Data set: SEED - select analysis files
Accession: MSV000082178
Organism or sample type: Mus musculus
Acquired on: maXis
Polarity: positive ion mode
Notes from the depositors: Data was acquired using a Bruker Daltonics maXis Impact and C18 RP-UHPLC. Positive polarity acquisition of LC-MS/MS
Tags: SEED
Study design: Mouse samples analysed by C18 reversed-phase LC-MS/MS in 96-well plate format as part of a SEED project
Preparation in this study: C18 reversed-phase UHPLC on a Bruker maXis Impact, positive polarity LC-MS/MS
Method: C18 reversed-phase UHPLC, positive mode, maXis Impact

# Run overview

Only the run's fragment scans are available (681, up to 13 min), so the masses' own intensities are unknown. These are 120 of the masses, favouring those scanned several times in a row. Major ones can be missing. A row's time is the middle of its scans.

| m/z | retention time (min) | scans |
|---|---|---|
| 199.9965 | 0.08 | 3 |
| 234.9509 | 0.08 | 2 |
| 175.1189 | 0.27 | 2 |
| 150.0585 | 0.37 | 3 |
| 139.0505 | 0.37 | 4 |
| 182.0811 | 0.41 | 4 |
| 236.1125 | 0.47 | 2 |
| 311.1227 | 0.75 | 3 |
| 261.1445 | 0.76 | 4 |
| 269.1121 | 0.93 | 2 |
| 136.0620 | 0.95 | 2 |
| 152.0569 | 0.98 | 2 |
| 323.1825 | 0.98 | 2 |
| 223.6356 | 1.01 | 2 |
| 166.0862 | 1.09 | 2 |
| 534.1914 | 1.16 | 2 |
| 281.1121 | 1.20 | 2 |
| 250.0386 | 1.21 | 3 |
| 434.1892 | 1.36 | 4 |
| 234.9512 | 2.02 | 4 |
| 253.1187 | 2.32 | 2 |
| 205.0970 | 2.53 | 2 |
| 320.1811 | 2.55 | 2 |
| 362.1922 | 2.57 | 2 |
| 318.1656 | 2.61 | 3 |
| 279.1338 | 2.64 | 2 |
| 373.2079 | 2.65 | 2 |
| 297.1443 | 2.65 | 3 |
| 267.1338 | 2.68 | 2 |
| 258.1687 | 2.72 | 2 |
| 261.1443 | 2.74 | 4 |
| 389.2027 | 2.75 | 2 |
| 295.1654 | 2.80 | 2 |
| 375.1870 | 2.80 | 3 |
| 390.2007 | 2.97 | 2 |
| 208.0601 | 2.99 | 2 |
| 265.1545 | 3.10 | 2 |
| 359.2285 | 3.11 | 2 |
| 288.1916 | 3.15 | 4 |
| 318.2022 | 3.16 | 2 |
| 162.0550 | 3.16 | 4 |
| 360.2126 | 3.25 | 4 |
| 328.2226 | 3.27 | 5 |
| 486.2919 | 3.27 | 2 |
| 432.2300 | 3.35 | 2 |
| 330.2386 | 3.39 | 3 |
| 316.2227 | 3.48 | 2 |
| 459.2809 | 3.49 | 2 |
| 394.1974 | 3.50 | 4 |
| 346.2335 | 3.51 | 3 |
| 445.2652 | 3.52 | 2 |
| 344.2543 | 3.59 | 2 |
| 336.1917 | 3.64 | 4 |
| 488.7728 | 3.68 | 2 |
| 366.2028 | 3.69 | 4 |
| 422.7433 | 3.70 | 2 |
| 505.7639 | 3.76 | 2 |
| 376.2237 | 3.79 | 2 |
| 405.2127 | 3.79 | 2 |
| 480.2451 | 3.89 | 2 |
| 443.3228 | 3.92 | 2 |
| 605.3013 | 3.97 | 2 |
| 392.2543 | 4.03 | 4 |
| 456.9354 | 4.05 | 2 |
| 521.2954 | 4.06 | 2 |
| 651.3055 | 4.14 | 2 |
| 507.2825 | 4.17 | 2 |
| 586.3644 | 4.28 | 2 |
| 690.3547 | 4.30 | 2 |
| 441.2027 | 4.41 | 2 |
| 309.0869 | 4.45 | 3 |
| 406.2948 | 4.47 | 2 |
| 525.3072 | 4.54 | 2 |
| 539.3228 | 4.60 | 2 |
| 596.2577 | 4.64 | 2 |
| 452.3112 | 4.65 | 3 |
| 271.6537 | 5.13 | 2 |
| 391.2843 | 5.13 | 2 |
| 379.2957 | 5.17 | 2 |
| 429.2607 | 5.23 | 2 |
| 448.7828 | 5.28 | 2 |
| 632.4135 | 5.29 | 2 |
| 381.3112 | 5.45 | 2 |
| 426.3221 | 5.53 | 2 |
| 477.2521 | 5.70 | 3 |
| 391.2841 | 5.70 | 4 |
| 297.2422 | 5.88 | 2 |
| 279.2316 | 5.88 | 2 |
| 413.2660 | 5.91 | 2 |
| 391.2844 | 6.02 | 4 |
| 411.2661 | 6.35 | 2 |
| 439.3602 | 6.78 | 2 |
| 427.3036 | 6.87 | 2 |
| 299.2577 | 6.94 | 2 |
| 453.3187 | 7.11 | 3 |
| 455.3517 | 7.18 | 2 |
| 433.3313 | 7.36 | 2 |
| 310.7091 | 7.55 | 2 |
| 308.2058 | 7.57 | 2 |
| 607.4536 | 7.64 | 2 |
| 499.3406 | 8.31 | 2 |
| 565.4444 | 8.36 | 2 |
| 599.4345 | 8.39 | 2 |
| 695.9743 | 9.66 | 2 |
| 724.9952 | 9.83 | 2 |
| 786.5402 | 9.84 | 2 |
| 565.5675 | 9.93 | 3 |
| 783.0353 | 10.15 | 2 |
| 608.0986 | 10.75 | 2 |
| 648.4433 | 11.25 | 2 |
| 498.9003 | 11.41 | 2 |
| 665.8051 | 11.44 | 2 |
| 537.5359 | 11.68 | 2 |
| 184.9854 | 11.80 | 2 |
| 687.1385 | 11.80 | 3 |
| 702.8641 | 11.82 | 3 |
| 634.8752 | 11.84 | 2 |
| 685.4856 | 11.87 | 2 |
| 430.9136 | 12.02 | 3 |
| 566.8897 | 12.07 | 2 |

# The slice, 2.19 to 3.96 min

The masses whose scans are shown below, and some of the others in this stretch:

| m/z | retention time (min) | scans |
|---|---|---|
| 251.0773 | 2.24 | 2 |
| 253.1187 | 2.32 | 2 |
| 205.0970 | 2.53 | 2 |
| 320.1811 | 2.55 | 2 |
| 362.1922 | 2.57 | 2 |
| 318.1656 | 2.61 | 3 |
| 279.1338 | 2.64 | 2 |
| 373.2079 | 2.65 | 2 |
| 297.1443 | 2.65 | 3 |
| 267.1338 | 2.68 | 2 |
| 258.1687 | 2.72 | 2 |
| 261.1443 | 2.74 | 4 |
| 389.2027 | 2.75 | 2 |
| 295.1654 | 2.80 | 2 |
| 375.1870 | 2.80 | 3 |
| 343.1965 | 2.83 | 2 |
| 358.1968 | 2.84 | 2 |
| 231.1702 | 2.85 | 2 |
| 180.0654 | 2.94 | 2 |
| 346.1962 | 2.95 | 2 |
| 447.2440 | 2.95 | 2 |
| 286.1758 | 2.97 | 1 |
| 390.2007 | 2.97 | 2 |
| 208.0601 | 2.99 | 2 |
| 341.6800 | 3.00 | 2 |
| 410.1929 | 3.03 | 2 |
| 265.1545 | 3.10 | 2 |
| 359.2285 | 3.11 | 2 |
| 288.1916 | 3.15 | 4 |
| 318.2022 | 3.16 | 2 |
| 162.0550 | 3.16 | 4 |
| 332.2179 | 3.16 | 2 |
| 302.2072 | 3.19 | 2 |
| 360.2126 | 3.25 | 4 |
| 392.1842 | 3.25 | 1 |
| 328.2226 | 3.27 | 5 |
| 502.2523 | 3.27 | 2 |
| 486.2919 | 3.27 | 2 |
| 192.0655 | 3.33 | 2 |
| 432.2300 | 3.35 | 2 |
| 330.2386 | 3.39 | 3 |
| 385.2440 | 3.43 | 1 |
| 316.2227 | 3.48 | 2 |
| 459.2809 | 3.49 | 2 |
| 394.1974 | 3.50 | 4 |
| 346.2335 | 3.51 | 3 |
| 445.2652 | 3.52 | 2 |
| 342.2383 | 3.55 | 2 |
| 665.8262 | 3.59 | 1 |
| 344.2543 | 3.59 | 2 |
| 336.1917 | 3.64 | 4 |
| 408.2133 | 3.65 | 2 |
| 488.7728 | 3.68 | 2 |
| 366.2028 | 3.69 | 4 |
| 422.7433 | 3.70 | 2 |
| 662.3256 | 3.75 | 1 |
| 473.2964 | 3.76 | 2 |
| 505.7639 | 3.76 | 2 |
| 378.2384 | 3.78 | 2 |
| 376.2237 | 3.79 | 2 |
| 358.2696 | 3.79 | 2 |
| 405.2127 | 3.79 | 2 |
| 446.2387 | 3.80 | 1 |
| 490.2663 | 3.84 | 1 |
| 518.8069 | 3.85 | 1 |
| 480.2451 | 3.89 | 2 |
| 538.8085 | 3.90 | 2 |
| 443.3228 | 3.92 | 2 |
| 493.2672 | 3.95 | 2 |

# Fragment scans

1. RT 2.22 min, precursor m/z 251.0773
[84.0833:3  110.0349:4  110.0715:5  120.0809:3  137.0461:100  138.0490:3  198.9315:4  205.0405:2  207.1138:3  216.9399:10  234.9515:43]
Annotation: Ion formula probably C10H11N4O4+.
Fragment ions: 137.0461 C5H5N4O+ (C5H6O3 lost); 110.0715 C5H8N3+ (C5H3NO4 lost); 110.0349 C4H4N3O+ (C6H7NO3 lost)
Candidates, with the chance of each: O=c1[nH]cnc2c1ncn2C1C=C(O)C(CO)O1 as [M+H]+ (in silico) 0.10; Inosine, O=c1nc[nH]c2c1ncn2C1OC(CO)C(O)C1O as [M+H-H2O]+ 0.07; O=c1[nH]cnc2c1ncn2C1OC(CO)=CC1O as [M+H]+ 0.07; something else 0.76

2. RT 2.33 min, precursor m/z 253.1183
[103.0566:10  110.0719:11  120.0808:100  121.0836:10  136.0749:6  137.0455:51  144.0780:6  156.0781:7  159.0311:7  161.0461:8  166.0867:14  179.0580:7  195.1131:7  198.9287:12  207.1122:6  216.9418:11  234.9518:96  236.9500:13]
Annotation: The ion is C12H17N2O4+. A better scan would help confirm this. Much of the strong signal is not assigned to this ion.

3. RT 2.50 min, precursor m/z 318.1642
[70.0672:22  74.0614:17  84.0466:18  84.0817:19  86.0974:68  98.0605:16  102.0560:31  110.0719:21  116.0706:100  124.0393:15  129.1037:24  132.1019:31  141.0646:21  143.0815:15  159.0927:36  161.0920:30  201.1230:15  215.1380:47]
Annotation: Low-mass fragments fit 161.0920 C6H13N2O3+, 143.0815 C6H11N2O2+, 132.1019 C6H14NO2+, 124.0393 C6H6NO2+, 116.0706 C5H10NO2+, 110.0719 C5H8N3+, 98.0605 C5H8NO+. Often a marker: 110.0719 (histidine immonium); isomers are possible. No formula scored well. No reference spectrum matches.

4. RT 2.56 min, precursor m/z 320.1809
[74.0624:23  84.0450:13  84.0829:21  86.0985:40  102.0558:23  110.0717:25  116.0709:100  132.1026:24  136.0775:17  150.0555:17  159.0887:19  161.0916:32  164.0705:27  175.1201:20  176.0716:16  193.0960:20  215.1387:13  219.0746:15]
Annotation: Ion C13H26N3O6+, likely [M+H]+ of C13H25N3O6; structure open. A better scan would help confirm this.
Fragment ions: 215.1387 C10H19N2O3+ (C3H7NO3 lost); 176.0716 C10H10NO2+; 164.0705 C9H10NO2+; 161.0916 C6H13N2O3+ (C7H13NO3 lost); 150.0555 C8H8NO2+; 132.1026 C6H14NO2+ (C7H12N2O4 lost); 116.0709 C5H10NO2+; 110.0717 C5H8N3+; 102.0558 C4H8NO2+; 84.0450 C4H6NO+
Candidates for C13H25N3O6 [M+H]+, with the chance of each: Ser-Thr-Ile, CCC(C)C(NC(=O)C(NC(=O)C(N)CO)C(C)O)C(=O)O 0.07; Ser-Thr-Leu, CC(C)CC(NC(=O)C(NC(=O)C(N)CO)C(C)O)C(=O)O 0.03; something else 0.90

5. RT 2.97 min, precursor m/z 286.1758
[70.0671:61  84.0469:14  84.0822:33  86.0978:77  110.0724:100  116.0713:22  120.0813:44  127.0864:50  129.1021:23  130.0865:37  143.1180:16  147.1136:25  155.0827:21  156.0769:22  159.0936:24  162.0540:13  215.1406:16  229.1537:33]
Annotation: Ion formula probably C13H24N3O4+. This spectrum alone may not be enough to confirm it.
Fragment ions: 156.0769 C6H10N3O2+ (C7H14O2 lost); 155.0827 C7H11N2O2+ (C6H13NO2 lost); 147.1136 C6H15N2O2+ (C7H9NO2 lost); 143.1180 C7H15N2O+ (C6H9NO3 lost); 130.0865 C6H12NO2+ (C7H12N2O2 lost); 129.1021 C6H13N2O+ (C7H11NO3 lost); 127.0864 C6H11N2O+ (C7H13NO3 lost); 116.0713 C5H10NO2+ (C8H14N2O2 lost)

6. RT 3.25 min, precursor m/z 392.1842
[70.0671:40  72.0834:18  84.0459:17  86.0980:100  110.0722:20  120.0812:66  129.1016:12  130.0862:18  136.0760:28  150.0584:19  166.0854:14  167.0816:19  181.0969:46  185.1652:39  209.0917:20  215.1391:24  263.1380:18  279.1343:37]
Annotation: Ion C16H30N3O6S+, likely [M+H]+ of C16H29N3O6S; structure open. A better scan would help confirm this.
Fragment ions: 279.1343 C14H19N2O4+; 215.1391 C10H19N2O3+ (C6H11NO3S lost); 209.0917 C10H13N2O3+; 185.1652 C10H21N2O+; 181.0969 C9H13N2O2+; 167.0816 C8H11N2O2+; 150.0584 C5H12NO2S+; 136.0760 C8H10NO+; 130.0862 C6H12NO2+; 129.1016 C6H13N2O+; 110.0722 C5H8N3+

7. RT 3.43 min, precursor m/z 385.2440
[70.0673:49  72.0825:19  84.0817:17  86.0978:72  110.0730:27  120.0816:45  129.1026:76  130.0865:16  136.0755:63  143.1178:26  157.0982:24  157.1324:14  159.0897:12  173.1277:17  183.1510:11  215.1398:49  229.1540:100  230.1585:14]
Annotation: Ion C18H33N4O5+, likely [M+H]+ of C18H32N4O5; structure open.
Fragment ions: 215.1398 C10H19N2O3+ (C8H14N2O2 lost); 157.0982 C7H13N2O2+; 143.1178 C7H15N2O+; 136.0755 C8H10NO+; 130.0865 C6H12NO2+; 129.1026 C6H13N2O+; 84.0817 C5H10N+
Candidates for C18H32N4O5 [M+H]+, with the chance of each: CCC(C)C(NC(=O)C1CCCN1C(=O)C(NC(=O)CN)C(C)C)C(=O)O (in silico) 0.07; CC(C)CC(NC(=O)C1CCCN1C(=O)C(NC(=O)CN)C(C)C)C(=O)O (in silico) 0.04; something else 0.89

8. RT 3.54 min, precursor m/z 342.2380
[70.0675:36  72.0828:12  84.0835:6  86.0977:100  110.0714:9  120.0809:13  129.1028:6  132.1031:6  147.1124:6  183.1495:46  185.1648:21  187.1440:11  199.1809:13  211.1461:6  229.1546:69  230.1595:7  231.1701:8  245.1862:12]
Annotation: Ion C17H32N3O4+, likely [M+H]+ of C17H31N3O4; structure open. Class: Carboxylic acids and derivatives.
Fragment ions: 245.1862 C12H25N2O3+ (C5H7NO lost); 231.1701 C11H23N2O3+ (C6H9NO lost); 229.1546 C11H21N2O3+ (C6H11NO lost); 199.1809 C11H23N2O+ (C6H9NO3 lost); 187.1440 C9H19N2O2+ (C8H13NO2 lost); 185.1648 C10H21N2O+ (C7H11NO3 lost); 183.1495 C10H19N2O+ (C7H13NO3 lost); 147.1124 C6H15N2O2+ (C11H17NO2 lost); 132.1031 C6H14NO2+; 129.1028 C6H13N2O+; 110.0714 C5H8N3+

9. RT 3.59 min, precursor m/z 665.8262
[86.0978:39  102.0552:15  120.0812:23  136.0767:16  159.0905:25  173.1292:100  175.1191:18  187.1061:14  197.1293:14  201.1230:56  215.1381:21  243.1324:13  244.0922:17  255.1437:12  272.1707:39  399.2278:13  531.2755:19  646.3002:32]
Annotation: Low-mass fragments fit 173.1292 C8H17N2O2+, 102.0552 C4H8NO2+. No formula scored well. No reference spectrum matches.

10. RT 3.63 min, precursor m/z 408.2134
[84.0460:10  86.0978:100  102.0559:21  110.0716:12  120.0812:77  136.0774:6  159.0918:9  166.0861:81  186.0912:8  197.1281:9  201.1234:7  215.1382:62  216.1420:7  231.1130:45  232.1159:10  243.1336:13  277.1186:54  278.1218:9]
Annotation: The ion is C20H30N3O6+.
Fragment ions: 277.1186 C14H17N2O4+ (C6H13NO2 lost); 243.1336 C11H19N2O4+ (C9H11NO2 lost); 231.1130 C13H15N2O2+ (C7H15NO4 lost); 201.1234 C9H17N2O3+; 197.1281 C10H17N2O2+; 186.0912 C12H12NO+; 166.0861 C9H12NO2+; 159.0918 C10H11N2+; 110.0716 C5H8N3+; 102.0559 C4H8NO2+

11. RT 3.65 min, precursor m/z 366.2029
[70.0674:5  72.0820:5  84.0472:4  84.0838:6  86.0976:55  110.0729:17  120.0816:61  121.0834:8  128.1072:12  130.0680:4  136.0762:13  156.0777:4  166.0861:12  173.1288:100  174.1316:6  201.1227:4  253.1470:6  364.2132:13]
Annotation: Tentatively Ser-Leu-Phe, CC(C)CC(NC(=O)C(N)CO)C(=O)NC(Cc1ccccc1)C(=O)O or a related isomer (C18H27N3O5, [M+H]+).
Fragment ions: 173.1288 C8H17N2O2+ (C10H11NO3 lost); 166.0861 C9H12NO2+; 156.0777 C6H10N3O2+; 136.0762 C8H10NO+; 128.1072 C7H14NO+
Candidates for C18H27N3O5 [M+H]+, with the chance of each: Ser-Leu-Phe, CC(C)CC(NC(=O)C(N)CO)C(=O)NC(Cc1ccccc1)C(=O)O 0.25; Ser-Ile-Phe, CCC(C)C(NC(=O)C(N)CO)C(=O)NC(Cc1ccccc1)C(=O)O 0.07; something else 0.68

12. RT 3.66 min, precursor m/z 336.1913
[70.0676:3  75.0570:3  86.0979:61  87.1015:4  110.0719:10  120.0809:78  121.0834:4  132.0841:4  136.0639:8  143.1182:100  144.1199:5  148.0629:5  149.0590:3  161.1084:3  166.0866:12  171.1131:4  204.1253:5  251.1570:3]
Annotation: Tentatively Gly-Leu-Phe, CC(C)CC(NC(=O)CN)C(=O)NC(Cc1ccccc1)C(=O)O or a related isomer (C17H25N3O4, [M+H]+). A better scan would help confirm this.
Fragment ions: 171.1131 C8H15N2O2+ (C9H11NO2 lost); 166.0866 C9H12NO2+ (C8H14N2O2 lost); 143.1182 C7H15N2O+ (C10H11NO3 lost); 110.0719 C5H8N3+
Candidates for C17H25N3O4 [M+H]+, with the chance of each: Gly-Leu-Phe, CC(C)CC(NC(=O)CN)C(=O)NC(Cc1ccccc1)C(=O)O 0.18; Leu-Gly-Phe, CC(C)CC(N)C(=O)NCC(=O)NC(Cc1ccccc1)C(=O)O 0.05; Gly-Ile-Phe, CCC(C)C(NC(=O)CN)C(=O)NC(Cc1ccccc1)C(=O)O 0.05; Gly-Phe-Leu, CC(C)CC(NC(=O)C(Cc1ccccc1)NC(=O)CN)C(=O)O 0.03; something else 0.69

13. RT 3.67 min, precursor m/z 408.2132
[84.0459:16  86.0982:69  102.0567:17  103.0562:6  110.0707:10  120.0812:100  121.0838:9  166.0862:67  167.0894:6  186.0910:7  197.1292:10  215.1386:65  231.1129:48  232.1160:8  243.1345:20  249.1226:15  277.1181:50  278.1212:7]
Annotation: Ion C20H30N3O6+, likely [M+H]+ of C20H29N3O6; structure open.
Fragment ions: 277.1181 C14H17N2O4+ (C6H13NO2 lost); 243.1345 C11H19N2O4+ (C9H11NO2 lost); 231.1129 C13H15N2O2+ (C7H15NO4 lost); 215.1386 C10H19N2O3+ (C10H11NO3 lost); 197.1292 C10H17N2O2+; 186.0910 C12H12NO+; 166.0862 C9H12NO2+; 110.0707 C5H8N3+
Candidates for C20H29N3O6 [M+H]+, with the chance of each: Ile-Glu-Phe, CCC(C)C(N)C(=O)NC(CCC(=O)O)C(=O)NC(Cc1ccccc1)C(=O)O 0.17; Leu-Glu-Phe, CC(C)CC(N)C(=O)NC(CCC(=O)O)C(=O)NC(Cc1ccccc1)C(=O)O 0.13; something else 0.70

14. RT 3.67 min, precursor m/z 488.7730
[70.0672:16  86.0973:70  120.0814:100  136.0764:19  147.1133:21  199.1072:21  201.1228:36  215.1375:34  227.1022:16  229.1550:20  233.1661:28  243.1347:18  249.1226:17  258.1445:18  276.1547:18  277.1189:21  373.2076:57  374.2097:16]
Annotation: Low-mass fragments fit 147.1133 C6H15N2O2+, 136.0764 C8H10NO+. Often a marker: 136.0764 (tyrosine immonium); isomers are possible. No formula scored well. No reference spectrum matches.

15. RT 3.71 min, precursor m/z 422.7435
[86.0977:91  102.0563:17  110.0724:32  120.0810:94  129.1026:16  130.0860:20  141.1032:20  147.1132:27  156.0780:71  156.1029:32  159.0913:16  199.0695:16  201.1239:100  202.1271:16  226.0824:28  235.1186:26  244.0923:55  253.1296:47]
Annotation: Low-mass fragments fit 147.1132 C6H15N2O2+, 130.0860 C6H12NO2+, 129.1026 C6H13N2O+. No formula scored well. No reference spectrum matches.

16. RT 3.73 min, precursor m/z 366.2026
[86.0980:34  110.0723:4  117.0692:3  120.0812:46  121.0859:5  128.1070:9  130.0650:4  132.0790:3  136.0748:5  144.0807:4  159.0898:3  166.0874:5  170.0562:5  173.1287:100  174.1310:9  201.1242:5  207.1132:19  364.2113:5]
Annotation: Tentatively Ser-Leu-Phe, CC(C)CC(NC(=O)C(N)CO)C(=O)NC(Cc1ccccc1)C(=O)O or a related isomer (C18H27N3O5, [M+H]+). Class: Polypeptides.
Fragment ions: 207.1132 C11H15N2O2+ (C7H13NO3 lost); 201.1242 C9H17N2O3+ (C9H11NO2 lost); 173.1287 C8H17N2O2+ (C10H11NO3 lost); 170.0562 C6H8N3O3+ (C12H20O2 lost); 166.0874 C9H12NO2+; 144.0807 C10H10N+; 130.0650 C9H8N+; 128.1070 C7H14NO+; 110.0723 C5H8N3+
Candidates for C18H27N3O5 [M+H]+, with the chance of each: Ser-Leu-Phe, CC(C)CC(NC(=O)C(N)CO)C(=O)NC(Cc1ccccc1)C(=O)O 0.26; Ser-Ile-Phe, CCC(C)C(NC(=O)C(N)CO)C(=O)NC(Cc1ccccc1)C(=O)O 0.07; something else 0.67

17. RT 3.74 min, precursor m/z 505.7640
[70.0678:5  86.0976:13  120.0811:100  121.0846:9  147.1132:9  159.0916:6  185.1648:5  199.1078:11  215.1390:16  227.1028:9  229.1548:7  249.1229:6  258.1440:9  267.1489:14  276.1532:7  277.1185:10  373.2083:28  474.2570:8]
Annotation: Low-mass fragments fit 159.0916 C10H11N2+, 147.1132 C6H15N2O2+. No formula scored well. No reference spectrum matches.

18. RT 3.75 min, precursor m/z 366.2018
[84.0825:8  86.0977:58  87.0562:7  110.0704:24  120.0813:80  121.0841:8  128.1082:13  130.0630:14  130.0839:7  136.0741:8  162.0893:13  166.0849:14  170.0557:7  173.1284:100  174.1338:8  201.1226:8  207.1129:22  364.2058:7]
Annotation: Tentatively Leu-Ser-Phe, CC(C)CC(N)C(=O)NC(CO)C(=O)NC(Cc1ccccc1)C(=O)O or a related isomer (C18H27N3O5, [M+H]+). Class: Polypeptides.
Fragment ions: 207.1129 C11H15N2O2+ (C7H13NO3 lost); 173.1284 C8H17N2O2+ (C10H11NO3 lost); 170.0557 C6H8N3O3+ (C12H20O2 lost); 128.1082 C7H14NO+; 87.0562 C3H7N2O+

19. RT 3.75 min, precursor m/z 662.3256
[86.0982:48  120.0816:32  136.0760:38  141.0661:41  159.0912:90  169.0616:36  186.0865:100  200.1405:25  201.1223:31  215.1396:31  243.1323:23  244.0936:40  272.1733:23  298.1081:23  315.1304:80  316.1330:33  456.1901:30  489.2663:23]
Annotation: Low-mass fragments fit 141.0661 C6H9N2O2+, 136.0760 C8H10NO+. Often a marker: 136.0760 (tyrosine immonium); isomers are possible. No formula scored well. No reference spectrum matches.

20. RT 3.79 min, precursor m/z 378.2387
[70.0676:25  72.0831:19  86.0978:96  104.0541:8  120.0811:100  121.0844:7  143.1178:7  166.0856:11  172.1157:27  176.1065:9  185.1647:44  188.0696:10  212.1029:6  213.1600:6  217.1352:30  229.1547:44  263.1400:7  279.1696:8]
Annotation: Tentatively Val-Leu-Phe, CC(C)CC(NC(=O)C(N)C(C)C)C(=O)NC(Cc1ccccc1)C(=O)O or a related isomer (C20H31N3O4, [M+H]+). Class: Polypeptides.
Fragment ions: 263.1400 C14H19N2O3+ (C6H13NO lost); 229.1547 C11H21N2O3+ (C9H11NO lost); 213.1600 C11H21N2O2+ (C9H11NO2 lost); 212.1029 C9H14N3O3+ (C11H18O lost); 185.1647 C10H21N2O+ (C10H11NO3 lost); 176.1065 C11H14NO+; 166.0856 C9H12NO2+; 143.1178 C7H15N2O+

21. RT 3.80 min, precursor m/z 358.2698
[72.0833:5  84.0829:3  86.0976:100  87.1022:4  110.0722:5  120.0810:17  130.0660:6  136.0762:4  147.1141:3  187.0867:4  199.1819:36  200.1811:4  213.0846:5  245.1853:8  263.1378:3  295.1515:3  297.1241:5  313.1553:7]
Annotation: The ion is C18H36N3O4+. A better scan would help confirm this.

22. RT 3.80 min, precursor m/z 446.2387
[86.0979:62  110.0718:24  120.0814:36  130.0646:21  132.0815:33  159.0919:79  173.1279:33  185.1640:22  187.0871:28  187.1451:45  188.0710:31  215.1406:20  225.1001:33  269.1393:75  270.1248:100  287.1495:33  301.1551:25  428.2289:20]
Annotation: Tentatively CCC(C)C(NC(=O)C(N)CCC(N)=O)C(=O)NC(Cc1c[nH]c2ccccc12)C(=O)O or a related isomer (C22H31N5O5, [M+H]+).
Fragment ions: 428.2289 C22H30N5O4+ (H2O lost); 301.1551 C17H21N2O3+ (C5H11N3O2 lost); 270.1248 C15H16N3O2+ (C7H16N2O3 lost); 225.1001 C11H15NO4+•; 188.0710 C11H10NO2+; 187.1451 C9H19N2O2+; 187.0871 C11H11N2O+; 173.1279 C8H17N2O2+; 159.0919 C10H11N2+; 132.0815 C9H10N+; 130.0646 C9H8N+; 110.0718 C5H8N3+

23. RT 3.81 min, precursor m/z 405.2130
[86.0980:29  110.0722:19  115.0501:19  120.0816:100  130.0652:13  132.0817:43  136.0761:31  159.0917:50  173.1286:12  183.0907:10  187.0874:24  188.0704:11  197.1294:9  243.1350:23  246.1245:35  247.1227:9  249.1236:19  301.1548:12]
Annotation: Tentatively CCC(C)C(NC(=O)C(Cc1c[nH]c2ccccc12)NC(=O)C(N)CO)C(=O)O or a related isomer (C20H28N4O5, [M+H]+). Class: Carboxylic acids and derivatives.
Fragment ions: 301.1548 C17H21N2O3+ (C3H8N2O2 lost); 249.1236 C13H17N2O3+ (C7H12N2O2 lost); 247.1227 C17H15N2+; 246.1245 C13H16N3O2+ (C7H13NO3 lost); 243.1350 C11H19N2O4+ (C9H10N2O lost); 197.1294 C10H17N2O2+; 188.0704 C11H10NO2+; 187.0874 C11H11N2O+; 173.1286 C8H17N2O2+; 159.0917 C10H11N2+; 136.0761 C8H10NO+; 132.0817 C9H10N+; 130.0652 C9H8N+; 115.0501 C4H7N2O2+; 110.0722 C5H8N3+
Candidates for C20H28N4O5 [M+H]+, with the chance of each: CCC(C)C(NC(=O)C(Cc1c[nH]c2ccccc12)NC(=O)C(N)CO)C(=O)O 0.17; CC(C)CC(NC(=O)C(Cc1c[nH]c2ccccc12)NC(=O)C(N)CO)C(=O)O 0.10; something else 0.73

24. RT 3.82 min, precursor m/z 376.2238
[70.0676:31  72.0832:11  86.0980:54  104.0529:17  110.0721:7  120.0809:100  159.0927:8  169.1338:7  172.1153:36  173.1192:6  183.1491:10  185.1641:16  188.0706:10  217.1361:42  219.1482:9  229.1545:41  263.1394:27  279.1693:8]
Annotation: Low-mass fragments fit 169.1338 C9H17N2O+. No formula scored well. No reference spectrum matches.

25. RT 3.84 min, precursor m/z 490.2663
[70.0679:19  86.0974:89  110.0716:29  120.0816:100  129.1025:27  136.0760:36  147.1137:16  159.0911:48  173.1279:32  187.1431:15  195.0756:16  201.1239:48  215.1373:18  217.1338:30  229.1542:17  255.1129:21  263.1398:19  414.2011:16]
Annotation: Low-mass fragments fit 136.0760 C8H10NO+, 129.1025 C6H13N2O+, 110.0716 C5H8N3+. Often a marker: 136.0760 (tyrosine immonium), 110.0716 (histidine immonium); isomers are possible. No formula scored well. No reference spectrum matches.

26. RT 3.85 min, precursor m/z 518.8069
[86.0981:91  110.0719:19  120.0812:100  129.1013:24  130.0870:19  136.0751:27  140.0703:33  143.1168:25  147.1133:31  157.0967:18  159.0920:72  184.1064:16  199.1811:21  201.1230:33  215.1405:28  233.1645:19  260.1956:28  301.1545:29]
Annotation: Low-mass fragments fit 159.0920 C10H11N2+, 147.1133 C6H15N2O2+, 130.0870 C6H12NO2+, 110.0719 C5H8N3+. Often a marker: 159.0920 (tryptophan immonium), 110.0719 (histidine immonium); isomers are possible. No formula scored well. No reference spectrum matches.

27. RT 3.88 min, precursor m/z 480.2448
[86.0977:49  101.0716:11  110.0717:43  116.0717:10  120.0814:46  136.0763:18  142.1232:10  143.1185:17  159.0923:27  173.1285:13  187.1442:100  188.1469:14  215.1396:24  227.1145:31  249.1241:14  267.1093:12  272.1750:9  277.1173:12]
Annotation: Low-mass fragments fit 173.1285 C8H17N2O2+, 159.0923 C10H11N2+, 143.1185 C7H15N2O+, 142.1232 C8H16NO+, 136.0763 C8H10NO+, 110.0717 C5H8N3+, 101.0716 C4H9N2O+. Often a marker: 159.0923 (tryptophan immonium), 136.0763 (tyrosine immonium), 110.0717 (histidine immonium); isomers are possible. No formula scored well. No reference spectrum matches.

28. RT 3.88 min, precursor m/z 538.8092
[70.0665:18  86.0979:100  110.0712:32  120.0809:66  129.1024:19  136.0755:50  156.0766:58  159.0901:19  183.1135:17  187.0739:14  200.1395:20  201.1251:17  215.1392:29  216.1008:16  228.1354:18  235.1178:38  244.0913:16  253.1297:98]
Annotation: Low-mass fragments fit 156.0766 C6H10N3O2+, 136.0755 C8H10NO+, 129.1024 C6H13N2O+, 110.0712 C5H8N3+. Often a marker: 136.0755 (tyrosine immonium), 110.0712 (histidine immonium); isomers are possible. No formula scored well. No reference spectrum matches.

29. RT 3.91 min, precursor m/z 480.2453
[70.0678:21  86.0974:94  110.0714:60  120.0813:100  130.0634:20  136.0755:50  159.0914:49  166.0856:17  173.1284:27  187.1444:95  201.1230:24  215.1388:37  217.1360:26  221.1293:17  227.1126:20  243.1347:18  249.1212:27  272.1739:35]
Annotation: Ion formula probably C22H39KN3O6+. This ion alone may not settle the call.
Fragment ions: 272.1739 C11H27KN3O2+; 243.1347 C11H19N2O4+; 221.1293 C12H17N2O2+; 217.1360 C13H22K+; 215.1388 C10H19N2O3+; 201.1230 C9H17N2O3+; 187.1444 C9H19N2O2+; 173.1284 C8H17N2O2+; 166.0856 C9H12NO2+; 159.0914 C10H11N2+; 136.0755 C8H10NO+; 110.0714 C5H8N3+; 86.0974 C5H12N+

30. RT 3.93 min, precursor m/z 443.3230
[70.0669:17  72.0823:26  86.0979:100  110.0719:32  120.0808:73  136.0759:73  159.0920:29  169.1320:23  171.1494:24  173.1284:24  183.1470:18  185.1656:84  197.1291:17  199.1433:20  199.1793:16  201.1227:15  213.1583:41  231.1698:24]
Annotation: Ion formula probably C22H43N4O5+.
Fragment ions: 231.1698 C11H23N2O3+; 197.1291 C10H17N2O2+; 185.1656 C10H21N2O+; 173.1284 C8H17N2O2+; 171.1494 C9H19N2O+; 159.0920 C10H11N2+; 136.0759 C8H10NO+; 110.0719 C5H8N3+

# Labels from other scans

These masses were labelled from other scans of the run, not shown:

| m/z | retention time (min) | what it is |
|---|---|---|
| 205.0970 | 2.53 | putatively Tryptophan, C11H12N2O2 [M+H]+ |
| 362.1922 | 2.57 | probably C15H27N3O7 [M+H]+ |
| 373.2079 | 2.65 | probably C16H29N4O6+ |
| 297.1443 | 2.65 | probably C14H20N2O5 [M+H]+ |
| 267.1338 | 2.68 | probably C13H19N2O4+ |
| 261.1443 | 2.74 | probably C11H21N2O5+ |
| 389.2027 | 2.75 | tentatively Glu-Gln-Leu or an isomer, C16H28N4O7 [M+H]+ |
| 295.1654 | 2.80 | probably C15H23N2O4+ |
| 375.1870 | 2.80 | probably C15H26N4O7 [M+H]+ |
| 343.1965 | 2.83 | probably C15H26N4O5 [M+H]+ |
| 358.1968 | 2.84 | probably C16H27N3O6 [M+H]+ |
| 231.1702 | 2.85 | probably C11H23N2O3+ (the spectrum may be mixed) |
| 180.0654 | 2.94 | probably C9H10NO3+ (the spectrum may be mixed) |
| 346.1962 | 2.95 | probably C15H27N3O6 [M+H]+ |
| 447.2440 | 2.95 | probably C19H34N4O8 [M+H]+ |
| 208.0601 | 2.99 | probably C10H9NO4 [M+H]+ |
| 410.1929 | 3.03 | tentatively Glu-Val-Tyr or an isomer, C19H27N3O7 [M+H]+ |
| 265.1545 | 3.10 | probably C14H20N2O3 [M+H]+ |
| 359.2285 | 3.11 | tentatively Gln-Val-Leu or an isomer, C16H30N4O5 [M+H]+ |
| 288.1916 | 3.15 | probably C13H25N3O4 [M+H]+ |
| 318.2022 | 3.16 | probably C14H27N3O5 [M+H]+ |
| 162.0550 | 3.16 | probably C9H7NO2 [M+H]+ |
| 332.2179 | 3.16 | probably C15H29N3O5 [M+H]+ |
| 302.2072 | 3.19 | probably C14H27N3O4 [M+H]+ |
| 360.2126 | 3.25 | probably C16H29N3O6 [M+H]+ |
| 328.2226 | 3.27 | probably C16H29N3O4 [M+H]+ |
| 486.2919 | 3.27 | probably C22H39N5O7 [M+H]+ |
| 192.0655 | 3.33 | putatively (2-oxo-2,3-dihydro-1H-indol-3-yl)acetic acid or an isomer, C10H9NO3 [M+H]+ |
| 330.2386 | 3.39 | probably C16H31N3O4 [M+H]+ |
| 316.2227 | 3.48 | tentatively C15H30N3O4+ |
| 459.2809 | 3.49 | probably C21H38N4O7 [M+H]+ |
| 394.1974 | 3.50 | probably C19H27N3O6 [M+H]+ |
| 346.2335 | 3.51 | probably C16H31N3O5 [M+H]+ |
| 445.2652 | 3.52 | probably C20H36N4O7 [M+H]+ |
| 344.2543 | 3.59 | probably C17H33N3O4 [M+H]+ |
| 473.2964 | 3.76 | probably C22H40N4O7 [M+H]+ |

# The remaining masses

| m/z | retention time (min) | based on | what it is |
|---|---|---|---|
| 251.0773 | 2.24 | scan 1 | tentatively C10H11N4O4+ |
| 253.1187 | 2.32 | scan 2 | probably C12H17N2O4+ (the spectrum may be mixed) |
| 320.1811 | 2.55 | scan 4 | probably C13H25N3O6 [M+H]+ |
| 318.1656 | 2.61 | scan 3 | unknown |
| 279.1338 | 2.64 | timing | probably [M+H-H2O]+ of the molecule that gives 297.1443 (C14H20N2O5) |
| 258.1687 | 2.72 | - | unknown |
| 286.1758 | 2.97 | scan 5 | tentatively C13H24N3O4+ |
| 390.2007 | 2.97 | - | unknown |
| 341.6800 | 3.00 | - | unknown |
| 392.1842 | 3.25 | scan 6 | probably C16H29N3O6S [M+H]+ |
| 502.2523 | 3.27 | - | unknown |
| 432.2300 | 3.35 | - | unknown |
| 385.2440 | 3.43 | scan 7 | probably C18H32N4O5 [M+H]+ |
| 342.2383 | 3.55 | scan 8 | probably C17H31N3O4 [M+H]+ |
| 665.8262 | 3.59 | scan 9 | unknown |
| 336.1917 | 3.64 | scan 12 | tentatively Gly-Leu-Phe or an isomer, C17H25N3O4 [M+H]+ |
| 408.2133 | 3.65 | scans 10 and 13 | probably C20H29N3O6 [M+H]+ |
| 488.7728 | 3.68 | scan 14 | unknown |
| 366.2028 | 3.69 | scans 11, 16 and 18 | tentatively Ser-Leu-Phe or an isomer, C18H27N3O5 [M+H]+ |
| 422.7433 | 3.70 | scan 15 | unknown |
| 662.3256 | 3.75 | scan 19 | unknown |
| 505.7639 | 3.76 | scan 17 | unknown |
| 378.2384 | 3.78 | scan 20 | tentatively Val-Leu-Phe or an isomer, C20H31N3O4 [M+H]+ |
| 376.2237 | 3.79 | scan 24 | unknown |
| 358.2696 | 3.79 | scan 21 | probably C18H36N3O4+ |
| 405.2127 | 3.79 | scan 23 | tentatively CCC(C)C(NC(=O)C(Cc1c[nH]c2ccccc12)NC(=O)C(N)CO)C(=O)O or an isomer, C20H28N4O5 [M+H]+ |
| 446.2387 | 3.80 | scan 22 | tentatively CCC(C)C(NC(=O)C(N)CCC(N)=O)C(=O)NC(Cc1c[nH]c2ccccc12)C(=O)O or an isomer, C22H31N5O5 [M+H]+ |
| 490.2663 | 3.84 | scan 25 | unknown |
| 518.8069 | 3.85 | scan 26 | unknown |
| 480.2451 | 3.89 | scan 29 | tentatively C22H39KN3O6+ |
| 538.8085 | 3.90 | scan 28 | unknown |
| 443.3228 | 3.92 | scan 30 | tentatively C22H43N4O5+ |
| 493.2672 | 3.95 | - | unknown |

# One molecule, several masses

- At 2.65 min, 2 masses probably come from one molecule, C14H20N2O5: 297.1443 [M+H]+ and 279.1338 [M+H-H2O]+.